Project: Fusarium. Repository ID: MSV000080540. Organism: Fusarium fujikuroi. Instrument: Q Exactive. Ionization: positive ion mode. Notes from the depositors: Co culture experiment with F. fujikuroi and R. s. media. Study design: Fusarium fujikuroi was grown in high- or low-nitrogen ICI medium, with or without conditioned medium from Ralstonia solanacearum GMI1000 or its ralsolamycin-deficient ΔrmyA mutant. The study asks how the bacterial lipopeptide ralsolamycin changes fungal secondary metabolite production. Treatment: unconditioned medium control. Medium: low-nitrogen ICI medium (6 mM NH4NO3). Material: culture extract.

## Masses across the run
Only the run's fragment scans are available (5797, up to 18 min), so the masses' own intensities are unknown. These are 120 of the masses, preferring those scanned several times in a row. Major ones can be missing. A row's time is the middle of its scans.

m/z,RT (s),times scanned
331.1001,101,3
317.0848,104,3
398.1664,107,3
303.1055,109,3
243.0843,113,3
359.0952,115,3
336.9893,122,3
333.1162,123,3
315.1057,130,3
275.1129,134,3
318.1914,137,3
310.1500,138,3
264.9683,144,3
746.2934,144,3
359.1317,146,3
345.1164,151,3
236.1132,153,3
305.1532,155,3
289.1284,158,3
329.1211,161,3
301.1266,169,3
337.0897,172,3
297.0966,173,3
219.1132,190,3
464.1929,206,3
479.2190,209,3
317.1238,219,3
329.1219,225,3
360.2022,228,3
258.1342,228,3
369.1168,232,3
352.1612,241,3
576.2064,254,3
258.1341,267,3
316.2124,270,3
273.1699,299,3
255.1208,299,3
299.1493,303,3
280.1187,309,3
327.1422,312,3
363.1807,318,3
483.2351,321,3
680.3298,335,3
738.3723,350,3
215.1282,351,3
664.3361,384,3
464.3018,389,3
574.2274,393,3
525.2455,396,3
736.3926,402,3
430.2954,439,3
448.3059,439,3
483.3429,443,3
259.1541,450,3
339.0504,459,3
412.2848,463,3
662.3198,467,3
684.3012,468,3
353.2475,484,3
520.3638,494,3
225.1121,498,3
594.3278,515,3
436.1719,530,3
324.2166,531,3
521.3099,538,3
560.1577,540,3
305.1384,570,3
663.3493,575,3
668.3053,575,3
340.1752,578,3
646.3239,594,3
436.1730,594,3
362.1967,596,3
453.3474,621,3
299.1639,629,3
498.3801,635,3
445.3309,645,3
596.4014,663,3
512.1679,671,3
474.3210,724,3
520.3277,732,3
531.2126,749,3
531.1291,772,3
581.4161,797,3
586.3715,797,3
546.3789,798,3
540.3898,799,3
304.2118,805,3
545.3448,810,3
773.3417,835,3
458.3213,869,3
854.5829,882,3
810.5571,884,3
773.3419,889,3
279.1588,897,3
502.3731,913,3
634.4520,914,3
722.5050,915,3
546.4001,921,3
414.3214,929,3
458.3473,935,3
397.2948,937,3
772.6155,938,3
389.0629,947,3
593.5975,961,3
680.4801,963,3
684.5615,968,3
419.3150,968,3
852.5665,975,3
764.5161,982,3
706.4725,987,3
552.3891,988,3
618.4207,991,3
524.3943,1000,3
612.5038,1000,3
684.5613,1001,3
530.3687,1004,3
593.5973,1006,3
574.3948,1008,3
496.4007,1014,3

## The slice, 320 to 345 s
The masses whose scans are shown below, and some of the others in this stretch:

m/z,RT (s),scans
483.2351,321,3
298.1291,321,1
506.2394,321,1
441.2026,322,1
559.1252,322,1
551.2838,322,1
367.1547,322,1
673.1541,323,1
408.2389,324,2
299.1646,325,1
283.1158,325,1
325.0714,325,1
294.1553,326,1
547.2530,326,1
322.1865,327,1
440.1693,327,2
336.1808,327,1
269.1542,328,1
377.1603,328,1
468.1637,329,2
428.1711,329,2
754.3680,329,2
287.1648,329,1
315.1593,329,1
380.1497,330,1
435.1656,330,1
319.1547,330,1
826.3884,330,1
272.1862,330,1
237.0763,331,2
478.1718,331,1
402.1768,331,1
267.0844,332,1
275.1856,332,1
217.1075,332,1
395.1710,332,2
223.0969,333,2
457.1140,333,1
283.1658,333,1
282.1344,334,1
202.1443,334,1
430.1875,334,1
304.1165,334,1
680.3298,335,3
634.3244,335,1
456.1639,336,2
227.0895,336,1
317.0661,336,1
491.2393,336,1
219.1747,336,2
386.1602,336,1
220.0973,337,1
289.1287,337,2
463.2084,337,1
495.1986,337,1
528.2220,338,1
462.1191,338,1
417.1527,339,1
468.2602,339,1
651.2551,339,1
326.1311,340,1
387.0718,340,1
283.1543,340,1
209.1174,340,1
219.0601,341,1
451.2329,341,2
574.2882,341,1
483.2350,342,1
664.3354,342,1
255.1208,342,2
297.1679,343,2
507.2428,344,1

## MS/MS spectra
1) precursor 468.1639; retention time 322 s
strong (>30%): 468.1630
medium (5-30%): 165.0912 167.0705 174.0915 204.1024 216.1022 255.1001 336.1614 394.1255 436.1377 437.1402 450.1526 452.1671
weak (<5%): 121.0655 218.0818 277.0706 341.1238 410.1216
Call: Reads as calcium adduct ion (CaC13H35N3O10Cl+). (p = 0.53)

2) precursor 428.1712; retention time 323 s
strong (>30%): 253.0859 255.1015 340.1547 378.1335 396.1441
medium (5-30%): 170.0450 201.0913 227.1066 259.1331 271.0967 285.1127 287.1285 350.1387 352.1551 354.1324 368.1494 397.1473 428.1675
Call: Reads as metal adduct ion. (p = 0.61)

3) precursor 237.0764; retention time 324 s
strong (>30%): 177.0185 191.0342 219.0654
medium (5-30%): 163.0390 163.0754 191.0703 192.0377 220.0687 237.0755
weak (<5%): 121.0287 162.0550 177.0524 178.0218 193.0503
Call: The ion is C12H13O5+. (p = 1.00).
Fragment ions:
- 163.0390: C9H7O3+
- 163.0754: C10H11O2+
- 177.0185: C9H5O4+
- 191.0342: C10H7O4+
- 191.0703: C11H11O3+
- 193.0503: C10H9O4+
- 219.0654: C12H11O4+
- 237.0755: precursor

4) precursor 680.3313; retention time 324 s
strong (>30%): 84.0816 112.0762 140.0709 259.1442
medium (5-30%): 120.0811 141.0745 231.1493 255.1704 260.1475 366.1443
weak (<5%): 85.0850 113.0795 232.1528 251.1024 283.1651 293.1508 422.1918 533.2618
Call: Low-mass fragments fit 120.0811 C8H10N+, 84.0816 C5H10N+. Commonly read as 84.0816 (lysine or pipecolate immonium), though other structures fit. No formula scored well. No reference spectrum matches.

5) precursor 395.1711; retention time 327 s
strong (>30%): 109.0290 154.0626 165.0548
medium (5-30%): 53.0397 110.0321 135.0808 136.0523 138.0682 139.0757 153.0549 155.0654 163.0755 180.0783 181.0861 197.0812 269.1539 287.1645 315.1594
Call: Low-mass fragments fit 109.0290 C6H5O2+, 53.0397 C4H5+. Tentative formulas, best first: C21H23N4O4+, score 0.49; C20H27O8+, score 0.48. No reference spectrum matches.

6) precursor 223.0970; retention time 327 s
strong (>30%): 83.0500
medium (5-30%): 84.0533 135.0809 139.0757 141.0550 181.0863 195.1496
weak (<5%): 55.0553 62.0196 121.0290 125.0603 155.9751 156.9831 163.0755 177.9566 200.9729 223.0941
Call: C12H15O4+; most likely C12H14O4 as [M+H]+. No structure assigned. (p = 0.79).
Fragment ions:
- 83.0500: C5H7O+
- 135.0809: C9H11O+
- 139.0757: C8H11O2+
- 141.0550: C7H9O3+
- 163.0755: C10H11O2+
- 181.0863: C10H13O3+

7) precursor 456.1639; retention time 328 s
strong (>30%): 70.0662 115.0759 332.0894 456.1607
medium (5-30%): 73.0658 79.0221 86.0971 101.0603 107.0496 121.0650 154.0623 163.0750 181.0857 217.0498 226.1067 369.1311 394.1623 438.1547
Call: Losses from the precursor: H2O to 438.1547. Low-mass fragments fit 115.0759 C6H11O2+, 101.0603 C5H9O2+, 86.0971 C5H12N+, 73.0658 C4H9O+, 70.0662 C4H8N+. Commonly read as 86.0971 (leucine or isoleucine immonium), 70.0662 (proline immonium), though other structures fit. Tentative formulas, best first: C16H30N3O10S+, score 0.09. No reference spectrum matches.

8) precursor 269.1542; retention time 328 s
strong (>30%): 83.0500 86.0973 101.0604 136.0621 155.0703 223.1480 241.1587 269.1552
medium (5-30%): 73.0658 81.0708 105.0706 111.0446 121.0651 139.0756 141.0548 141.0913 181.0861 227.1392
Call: Low-mass fragments fit 105.0706 C8H9+, 86.0973 C5H12N+, 83.0500 C5H7O+, 81.0708 C6H9+, 73.0658 C4H9O+. Commonly read as 86.0973 (leucine or isoleucine immonium), though other structures fit. No formula scored well. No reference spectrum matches.

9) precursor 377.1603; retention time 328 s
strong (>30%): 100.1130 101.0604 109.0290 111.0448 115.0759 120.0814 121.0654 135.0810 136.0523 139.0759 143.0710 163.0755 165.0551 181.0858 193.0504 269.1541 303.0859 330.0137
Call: Low-mass fragments fit 143.0710 C7H11O3+, 121.0654 C8H9O+, 120.0814 C8H10N+, 115.0759 C6H11O2+, 111.0448 C6H7O2+, 109.0290 C6H5O2+, 101.0604 C5H9O2+, 100.1130 C6H14N+. Commonly read as 120.0814 (phenylalanine immonium), though other structures fit. Tentative formulas, best first: C21H21N4O3+, score 0.24. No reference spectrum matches.

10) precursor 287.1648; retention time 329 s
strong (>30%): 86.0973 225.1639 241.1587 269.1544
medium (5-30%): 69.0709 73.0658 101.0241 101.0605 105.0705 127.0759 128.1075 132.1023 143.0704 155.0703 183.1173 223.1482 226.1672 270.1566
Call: Losses from the precursor: H2O to 269.1544. Low-mass fragments fit 105.0705 C8H9+, 101.0605 C5H9O2+, 101.0241 C4H5O3+, 86.0973 C5H12N+, 73.0658 C4H9O+, 69.0709 C5H9+. Commonly read as 86.0973 (leucine or isoleucine immonium), though other structures fit. No formula scored well. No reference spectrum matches.

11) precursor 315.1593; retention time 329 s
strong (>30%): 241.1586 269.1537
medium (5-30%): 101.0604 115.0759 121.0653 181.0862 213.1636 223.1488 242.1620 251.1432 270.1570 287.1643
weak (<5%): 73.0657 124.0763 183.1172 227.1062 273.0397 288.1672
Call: The ion is C19H23O4+. (p = 1.00).
Fragment ions:
- 73.0657: C4H9O+
- 101.0604: C5H9O2+
- 115.0759: C6H11O2+
- 121.0653: C8H9O+
- 181.0862: C10H13O3+
- 213.1636: C16H21+
- 223.1488: C17H19+
- 241.1586: C17H21O+
- 251.1432: C18H19O+
- 269.1537: C18H21O2+
- 287.1643: C18H23O3+

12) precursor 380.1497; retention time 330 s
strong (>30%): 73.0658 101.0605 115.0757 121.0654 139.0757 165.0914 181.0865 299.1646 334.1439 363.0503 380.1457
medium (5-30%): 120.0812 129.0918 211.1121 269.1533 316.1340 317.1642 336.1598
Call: Level 4: C22H22NO5+.
Fragment ions:
- 73.0658: C4H9O+
- 101.0605: C5H9O2+
- 115.0757: C6H11O2+
- 120.0812: C8H10N+
- 121.0654: C8H9O+
- 129.0918: C7H13O2+
- 139.0757: C8H11O2+
- 165.0914: C10H13O2+
- 181.0865: C10H13O3+
- 211.1121: C15H15O+
- 316.1340: C21H18NO2+
- 334.1439: C21H20NO3+
- 336.1598: C21H22NO3+

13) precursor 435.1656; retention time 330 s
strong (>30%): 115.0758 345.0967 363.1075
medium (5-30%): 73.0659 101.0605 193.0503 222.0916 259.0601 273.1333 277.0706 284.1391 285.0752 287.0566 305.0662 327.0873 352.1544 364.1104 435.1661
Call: Low-mass fragments fit 101.0605 C5H9O2+, 73.0659 C4H9O+. No formula scored well. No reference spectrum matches.

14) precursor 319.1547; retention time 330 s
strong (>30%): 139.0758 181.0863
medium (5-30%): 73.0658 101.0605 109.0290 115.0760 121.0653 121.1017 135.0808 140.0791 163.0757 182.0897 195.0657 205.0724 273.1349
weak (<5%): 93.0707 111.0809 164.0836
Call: Tentative formulas, best first: C18H23O5+, score 0.54. The first would be C18H22O5 as [M+H]+. Assuming C18H23O5+: assigned ions: 195.0657 C10H11O4+, 181.0863 C10H13O3+, 163.0757 C10H11O2+, 139.0758 C8H11O2+, 135.0808 C9H11O+, 121.1017 C9H13+, 121.0653 C8H9O+, 115.0760 C6H11O2+, 111.0809 C7H11O+, 109.0290 C6H5O2+, 101.0605 C5H9O2+, 93.0707 C7H9+, 73.0658 C4H9O+. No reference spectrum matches.

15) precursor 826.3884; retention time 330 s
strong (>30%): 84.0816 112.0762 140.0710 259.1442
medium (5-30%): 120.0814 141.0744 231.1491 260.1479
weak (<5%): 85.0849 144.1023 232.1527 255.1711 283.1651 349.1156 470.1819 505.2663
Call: Low-mass fragments fit 120.0814 C8H10N+, 84.0816 C5H10N+. Commonly read as 84.0816 (lysine or pipecolate immonium), though other structures fit. No formula scored well. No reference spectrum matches.

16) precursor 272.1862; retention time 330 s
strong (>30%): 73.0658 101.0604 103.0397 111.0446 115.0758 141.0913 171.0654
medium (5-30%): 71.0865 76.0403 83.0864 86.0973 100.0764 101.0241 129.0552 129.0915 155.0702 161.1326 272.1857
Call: Tentative formulas, best first: C14H26NO4+, score 0.82. Assuming C14H26NO4+: assigned product ions: 171.0654 C8H11O4+, 161.1326 C12H17+, 155.0702 C8H11O3+, 141.0913 C8H13O2+, 129.0915 C7H13O2+, 129.0552 C6H9O3+, 115.0758 C6H11O2+, 111.0446 C6H7O2+, 103.0397 C4H7O3+, 101.0604 C5H9O2+, 101.0241 C4H5O3+, 100.0764 C5H10NO+, 86.0973 C5H12N+, 83.0864 C6H11+, 76.0403 C2H6NO2+, 73.0658 C4H9O+, 71.0865 C5H11+. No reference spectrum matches.

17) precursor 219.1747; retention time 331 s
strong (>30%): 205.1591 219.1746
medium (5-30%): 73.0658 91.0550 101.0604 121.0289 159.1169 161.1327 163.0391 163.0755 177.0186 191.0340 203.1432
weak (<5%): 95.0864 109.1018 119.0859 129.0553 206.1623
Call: The ion is C15H23O+. (p = 1.00).
Structure candidates for C15H24O2 [M+H-H2O]+, most likely first:
- 2,6-di-tert-butyl-4-methoxyphenol, COc1cc(C(C)(C)C)c(O)c(C(C)(C)C)c1 (0.12)
- 3,5-Di-tert-butyl-4-hydroxybenzyl alcohol, CC(C)(C)c1cc(CO)cc(C(C)(C)C)c1O (0.10)
- something else (0.78)
Fragment ions:
- 73.0658: C4H9O+
- 91.0550: C7H7+
- 95.0864: C7H11+
- 109.1018: C8H13+
- 119.0859: C9H11+
- 159.1169: C12H15+
- 161.1327: C12H17+
- 203.1432: C14H19O+
- 205.1591: C14H21O+
- 219.1746: precursor

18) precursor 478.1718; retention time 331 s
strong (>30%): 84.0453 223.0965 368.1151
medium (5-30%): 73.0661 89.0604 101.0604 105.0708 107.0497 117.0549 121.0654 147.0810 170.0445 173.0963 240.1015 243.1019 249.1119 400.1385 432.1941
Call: Low-mass fragments fit 121.0654 C8H9O+, 117.0549 C5H9O3+, 107.0497 C7H7O+, 105.0708 C8H9+, 101.0604 C5H9O2+, 89.0604 C4H9O2+, 84.0453 C4H6NO+. Commonly read as 89.0604 (polyethylene glycol unit), 84.0453 (glutamate or glutamine fragment), though other structures fit. Tentative formulas, best first: C23H28NO10+, score 0.45. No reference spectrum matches.

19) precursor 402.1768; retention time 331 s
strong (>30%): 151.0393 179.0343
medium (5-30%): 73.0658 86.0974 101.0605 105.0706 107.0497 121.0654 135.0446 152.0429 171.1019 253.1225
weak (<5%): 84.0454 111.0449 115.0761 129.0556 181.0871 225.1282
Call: Tentative formulas, best first: C18H28NO9+, score 0.61. Assuming C18H28NO9+: peaks explained: 253.1225 C17H17O2+, 225.1282 C16H17O+, 181.0871 C10H13O3+, 179.0343 C9H7O4+, 171.1019 C9H15O3+, 151.0393 C8H7O3+, 135.0446 C8H7O2+, 121.0654 C8H9O+, 111.0449 C6H7O2+, 107.0497 C7H7O+, 105.0706 C8H9+, 101.0605 C5H9O2+, 73.0658 C4H9O+. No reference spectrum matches.

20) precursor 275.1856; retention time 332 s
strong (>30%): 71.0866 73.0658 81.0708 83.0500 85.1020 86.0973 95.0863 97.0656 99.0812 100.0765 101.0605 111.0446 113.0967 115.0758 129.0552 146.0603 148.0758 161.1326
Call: Low-mass fragments fit 113.0967 C7H13O+, 101.0605 C5H9O2+, 100.0765 C5H10NO+, 99.0812 C6H11O+, 97.0656 C6H9O+, 95.0863 C7H11+, 86.0973 C5H12N+, 85.1020 C6H13+, 83.0500 C5H7O+, 81.0708 C6H9+, 73.0658 C4H9O+, 71.0866 C5H11+. Commonly read as 86.0973 (leucine or isoleucine immonium), though other structures fit. No formula scored well. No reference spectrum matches.

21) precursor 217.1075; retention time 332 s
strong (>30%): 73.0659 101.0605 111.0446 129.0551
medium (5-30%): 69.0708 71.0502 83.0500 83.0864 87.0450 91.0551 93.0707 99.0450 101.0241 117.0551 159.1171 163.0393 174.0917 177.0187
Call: Best ion formula, uncertain: C10H17O5+. This spectrum alone may not be enough to confirm it. (p = 0.56).
Structure candidates for C10H16O5 [M+H]+, most likely first:
- Lactone G (AA-DEG), O=C1CCCCC(=O)OCCOCCO1 (0.35)
- something else (0.65)
Fragment ions:
- 69.0708: C5H9+
- 71.0502: C4H7O+
- 73.0659: C4H9O+
- 83.0500: C5H7O+
- 83.0864: C6H11+
- 87.0450: C4H7O2+
- 91.0551: C7H7+
- 93.0707: C7H9+
- 99.0450: C5H7O2+
- 101.0241: C4H5O3+
- 101.0605: C5H9O2+
- 111.0446: C6H7O2+
- 117.0551: C5H9O3+
- 129.0551: C6H9O3+

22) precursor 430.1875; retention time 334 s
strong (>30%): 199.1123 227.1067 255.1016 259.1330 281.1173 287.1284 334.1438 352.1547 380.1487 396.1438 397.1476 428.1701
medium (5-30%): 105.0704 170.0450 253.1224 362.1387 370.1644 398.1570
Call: Reads as metal adduct ion. (p = 0.64)

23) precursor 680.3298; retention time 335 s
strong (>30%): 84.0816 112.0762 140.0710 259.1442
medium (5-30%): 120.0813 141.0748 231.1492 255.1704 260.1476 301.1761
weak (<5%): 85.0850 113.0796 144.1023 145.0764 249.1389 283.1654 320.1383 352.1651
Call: Low-mass fragments fit 120.0813 C8H10N+, 84.0816 C5H10N+. Commonly read as 84.0816 (lysine or pipecolate immonium), though other structures fit. No formula scored well. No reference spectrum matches.

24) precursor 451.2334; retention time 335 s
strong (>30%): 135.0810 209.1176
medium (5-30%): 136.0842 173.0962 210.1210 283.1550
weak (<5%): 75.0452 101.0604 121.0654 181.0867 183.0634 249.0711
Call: Likely CC(C)(c1ccc(OCC(O)CO)cc1)c1ccc(OCC(O)COCC(O)CO)cc1 (C24H34O8, [M+H]+). (p = 0.78).
Structure candidates for C24H34O8 [M+H]+, most likely first:
- CC(C)(c1ccc(OCC(O)CO)cc1)c1ccc(OCC(O)COCC(O)CO)cc1 (0.78)
- something else (0.22)
Fragment ions:
- 135.0810: C9H11O+
- 173.0962: C12H13O+
- 209.1176: C12H17O3+ from *C(C)(C)c1ccc(OCC(O)CO)cc1
- 283.1550: C15H23O5+ from *C(C)(C)c1ccc(OCC(O)COCC(O)CO)cc1

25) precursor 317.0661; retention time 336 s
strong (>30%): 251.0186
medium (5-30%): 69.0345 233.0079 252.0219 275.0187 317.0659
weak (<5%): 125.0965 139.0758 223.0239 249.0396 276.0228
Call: Tentative formulas, best first: C16H13O7+, score 0.78. The first would be C16H12O7 as [M+H]+. Assuming C16H13O7+: fragment formulas: 275.0187 C13H7O7+, 251.0186 C11H7O7+, 69.0345 C4H5O+. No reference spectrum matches.

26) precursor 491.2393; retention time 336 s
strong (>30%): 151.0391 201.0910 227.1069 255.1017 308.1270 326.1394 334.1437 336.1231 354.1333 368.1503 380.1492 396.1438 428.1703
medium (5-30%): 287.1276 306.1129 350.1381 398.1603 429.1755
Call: No formula scored well. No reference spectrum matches.

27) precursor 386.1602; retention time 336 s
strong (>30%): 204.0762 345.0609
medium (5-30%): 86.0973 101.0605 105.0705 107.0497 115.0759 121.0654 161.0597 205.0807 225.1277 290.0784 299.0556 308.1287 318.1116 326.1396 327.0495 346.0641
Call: Low-mass fragments fit 121.0654 C8H9O+, 115.0759 C6H11O2+, 107.0497 C7H7O+, 105.0705 C8H9+, 101.0605 C5H9O2+, 86.0973 C5H12N+. Commonly read as 86.0973 (leucine or isoleucine immonium), though other structures fit. No formula scored well. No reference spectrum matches.

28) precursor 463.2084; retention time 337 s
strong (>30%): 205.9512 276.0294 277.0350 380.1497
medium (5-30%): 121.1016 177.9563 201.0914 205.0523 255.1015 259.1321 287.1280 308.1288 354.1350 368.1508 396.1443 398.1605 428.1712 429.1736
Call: Best ion formula, uncertain: C23H31N2O8+. This ion alone may not settle the call. (p = 0.55).
Fragment ions:
- 121.1016: C9H13+
- 201.0914: C13H13O2+
- 255.1015: C16H15O3+
- 259.1321: C16H19O3+
- 287.1280: C17H19O4+
- 354.1350: C20H20NO5+
- 368.1508: C21H22NO5+
- 380.1497: C22H22NO5+
- 396.1443: C22H22NO6+
- 398.1605: C22H24NO6+
- 428.1712: C23H26NO7+

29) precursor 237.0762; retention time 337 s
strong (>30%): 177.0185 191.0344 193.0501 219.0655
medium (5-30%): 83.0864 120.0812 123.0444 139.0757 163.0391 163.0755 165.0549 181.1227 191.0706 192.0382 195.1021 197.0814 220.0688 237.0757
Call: Tentatively Orthosporin, CC(O)Cc1cc2cc(O)cc(O)c2c(=O)o1 or a related isomer (C12H12O5, [M+H]+). (p = 0.50).
Structure candidates for C12H12O5 [M+H]+, most likely first:
- Orthosporin, CC(O)Cc1cc2cc(O)cc(O)c2c(=O)o1 (0.26)
- something else (0.74)
Fragment ions:
- 123.0444: C7H7O2+
- 139.0757: C8H11O2+
- 163.0391: C9H7O3+
- 163.0755: C10H11O2+
- 165.0549: C9H9O3+
- 177.0185: C9H5O4+
- 191.0344: C10H7O4+
- 191.0706: C11H11O3+
- 193.0501: C10H9O4+
- 219.0655: C12H11O4+
- 237.0757: precursor

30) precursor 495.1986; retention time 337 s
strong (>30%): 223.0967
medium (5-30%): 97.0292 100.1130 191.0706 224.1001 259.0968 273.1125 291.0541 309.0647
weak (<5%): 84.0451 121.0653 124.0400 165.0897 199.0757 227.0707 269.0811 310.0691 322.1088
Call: Comes out with scan 24, and the two masses fit one molecule, C24H34O8, as [M+H]+ there and [M+2Na-H]+ here. Without that clue: Low-mass fragments fit 100.1130 C6H14N+, 97.0292 C5H5O2+. No formula scored well. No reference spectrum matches.

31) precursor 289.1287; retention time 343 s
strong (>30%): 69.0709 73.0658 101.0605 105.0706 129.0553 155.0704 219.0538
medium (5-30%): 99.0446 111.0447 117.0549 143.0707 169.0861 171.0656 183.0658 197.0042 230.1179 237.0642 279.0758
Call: Losses from the precursor: C6H10O4 to 143.0707. Tentative formulas, best first: C13H21O7+, score 0.68; C14H17N4O3+, score 0.09. The first would be C13H20O7 as [M+H]+. Assuming C13H21O7+: fragment formulas: 183.0658 C9H11O4+, 171.0656 C8H11O4+, 169.0861 C9H13O3+, 155.0704 C8H11O3+, 143.0707 C7H11O3+, 129.0553 C6H9O3+, 117.0549 C5H9O3+, 111.0447 C6H7O2+, 105.0706 C8H9+, 101.0605 C5H9O2+, 99.0446 C5H7O2+, 73.0658 C4H9O+, 69.0709 C5H9+. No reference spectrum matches.

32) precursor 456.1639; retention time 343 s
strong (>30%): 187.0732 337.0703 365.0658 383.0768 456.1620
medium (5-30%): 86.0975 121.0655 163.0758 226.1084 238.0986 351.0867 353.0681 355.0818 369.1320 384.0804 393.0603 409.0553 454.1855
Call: Low-mass fragments fit 121.0655 C8H9O+, 86.0975 C5H12N+. Commonly read as 86.0975 (leucine or isoleucine immonium), though other structures fit. No formula scored well. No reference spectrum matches.

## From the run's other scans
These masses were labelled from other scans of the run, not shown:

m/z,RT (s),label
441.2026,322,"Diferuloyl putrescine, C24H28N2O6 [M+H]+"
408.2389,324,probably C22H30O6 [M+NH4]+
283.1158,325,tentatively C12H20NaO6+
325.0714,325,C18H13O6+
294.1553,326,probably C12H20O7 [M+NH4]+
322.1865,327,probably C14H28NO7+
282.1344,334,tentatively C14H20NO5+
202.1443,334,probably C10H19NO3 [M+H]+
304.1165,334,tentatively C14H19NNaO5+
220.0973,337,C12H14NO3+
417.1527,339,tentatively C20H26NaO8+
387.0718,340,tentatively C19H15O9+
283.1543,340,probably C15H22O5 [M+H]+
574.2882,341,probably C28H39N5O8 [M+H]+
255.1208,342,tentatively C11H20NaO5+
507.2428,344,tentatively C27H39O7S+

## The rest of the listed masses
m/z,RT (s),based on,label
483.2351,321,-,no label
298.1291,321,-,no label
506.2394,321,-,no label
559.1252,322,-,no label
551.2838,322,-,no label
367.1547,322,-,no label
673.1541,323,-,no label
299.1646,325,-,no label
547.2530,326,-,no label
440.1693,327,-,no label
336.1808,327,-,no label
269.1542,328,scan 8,no label
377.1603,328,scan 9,no label
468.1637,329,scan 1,probably a calcium adduct ion
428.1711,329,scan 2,probably a metal adduct ion
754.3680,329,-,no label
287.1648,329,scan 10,no label
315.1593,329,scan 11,C19H23O4+
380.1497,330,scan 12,C22H22NO5+
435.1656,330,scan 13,no label
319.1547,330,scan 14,no label
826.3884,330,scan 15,no label
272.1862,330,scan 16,no label
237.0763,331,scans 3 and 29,"tentatively Orthosporin or an isomer, C12H12O5 [M+H]+"
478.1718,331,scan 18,no label
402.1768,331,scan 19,no label
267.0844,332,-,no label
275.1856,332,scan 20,no label
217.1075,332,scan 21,tentatively C10H17O5+
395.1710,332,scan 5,no label
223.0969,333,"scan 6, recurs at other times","probably C12H14O4 [M+H]+ (perhaps background, or a peak's tail)"
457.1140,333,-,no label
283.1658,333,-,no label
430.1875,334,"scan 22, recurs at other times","probably a metal adduct ion (perhaps background, or a peak's tail)"
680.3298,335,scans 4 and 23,no label
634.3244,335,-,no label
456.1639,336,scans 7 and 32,no label
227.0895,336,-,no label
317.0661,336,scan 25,no label
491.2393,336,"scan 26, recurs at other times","no label (perhaps background, or a peak's tail)"
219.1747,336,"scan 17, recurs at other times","C15H23O+ (perhaps background, or a peak's tail)"
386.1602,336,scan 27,no label
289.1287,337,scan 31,no label
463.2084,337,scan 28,tentatively C23H31N2O8+
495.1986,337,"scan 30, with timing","probably [M+2Na-H]+ of the molecule that gives 451.2329 (C24H34O8), usually a lab contaminant"
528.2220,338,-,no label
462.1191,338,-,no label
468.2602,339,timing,"probably [M+NH4]+ of the molecule that gives 451.2329 (C24H34O8), usually a lab contaminant"
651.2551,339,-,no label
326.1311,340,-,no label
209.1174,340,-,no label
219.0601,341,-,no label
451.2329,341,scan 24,"likely CC(C)(c1ccc(OCC(O)CO)cc1)c1ccc(OCC(O)COCC(O)CO)cc1, C24H34O8 [M+H]+, usually a lab contaminant"
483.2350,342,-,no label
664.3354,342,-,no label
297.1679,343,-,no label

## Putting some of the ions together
- At 341 s, 3 masses probably come from one molecule, likely CC(C)(c1ccc(OCC(O)CO)cc1)c1ccc(OCC(O)COCC(O)CO)cc1 (C24H34O8), usually a lab contaminant: 451.2329 [M+H]+, 468.2602 [M+NH4]+ and 495.1986 [M+2Na-H]+.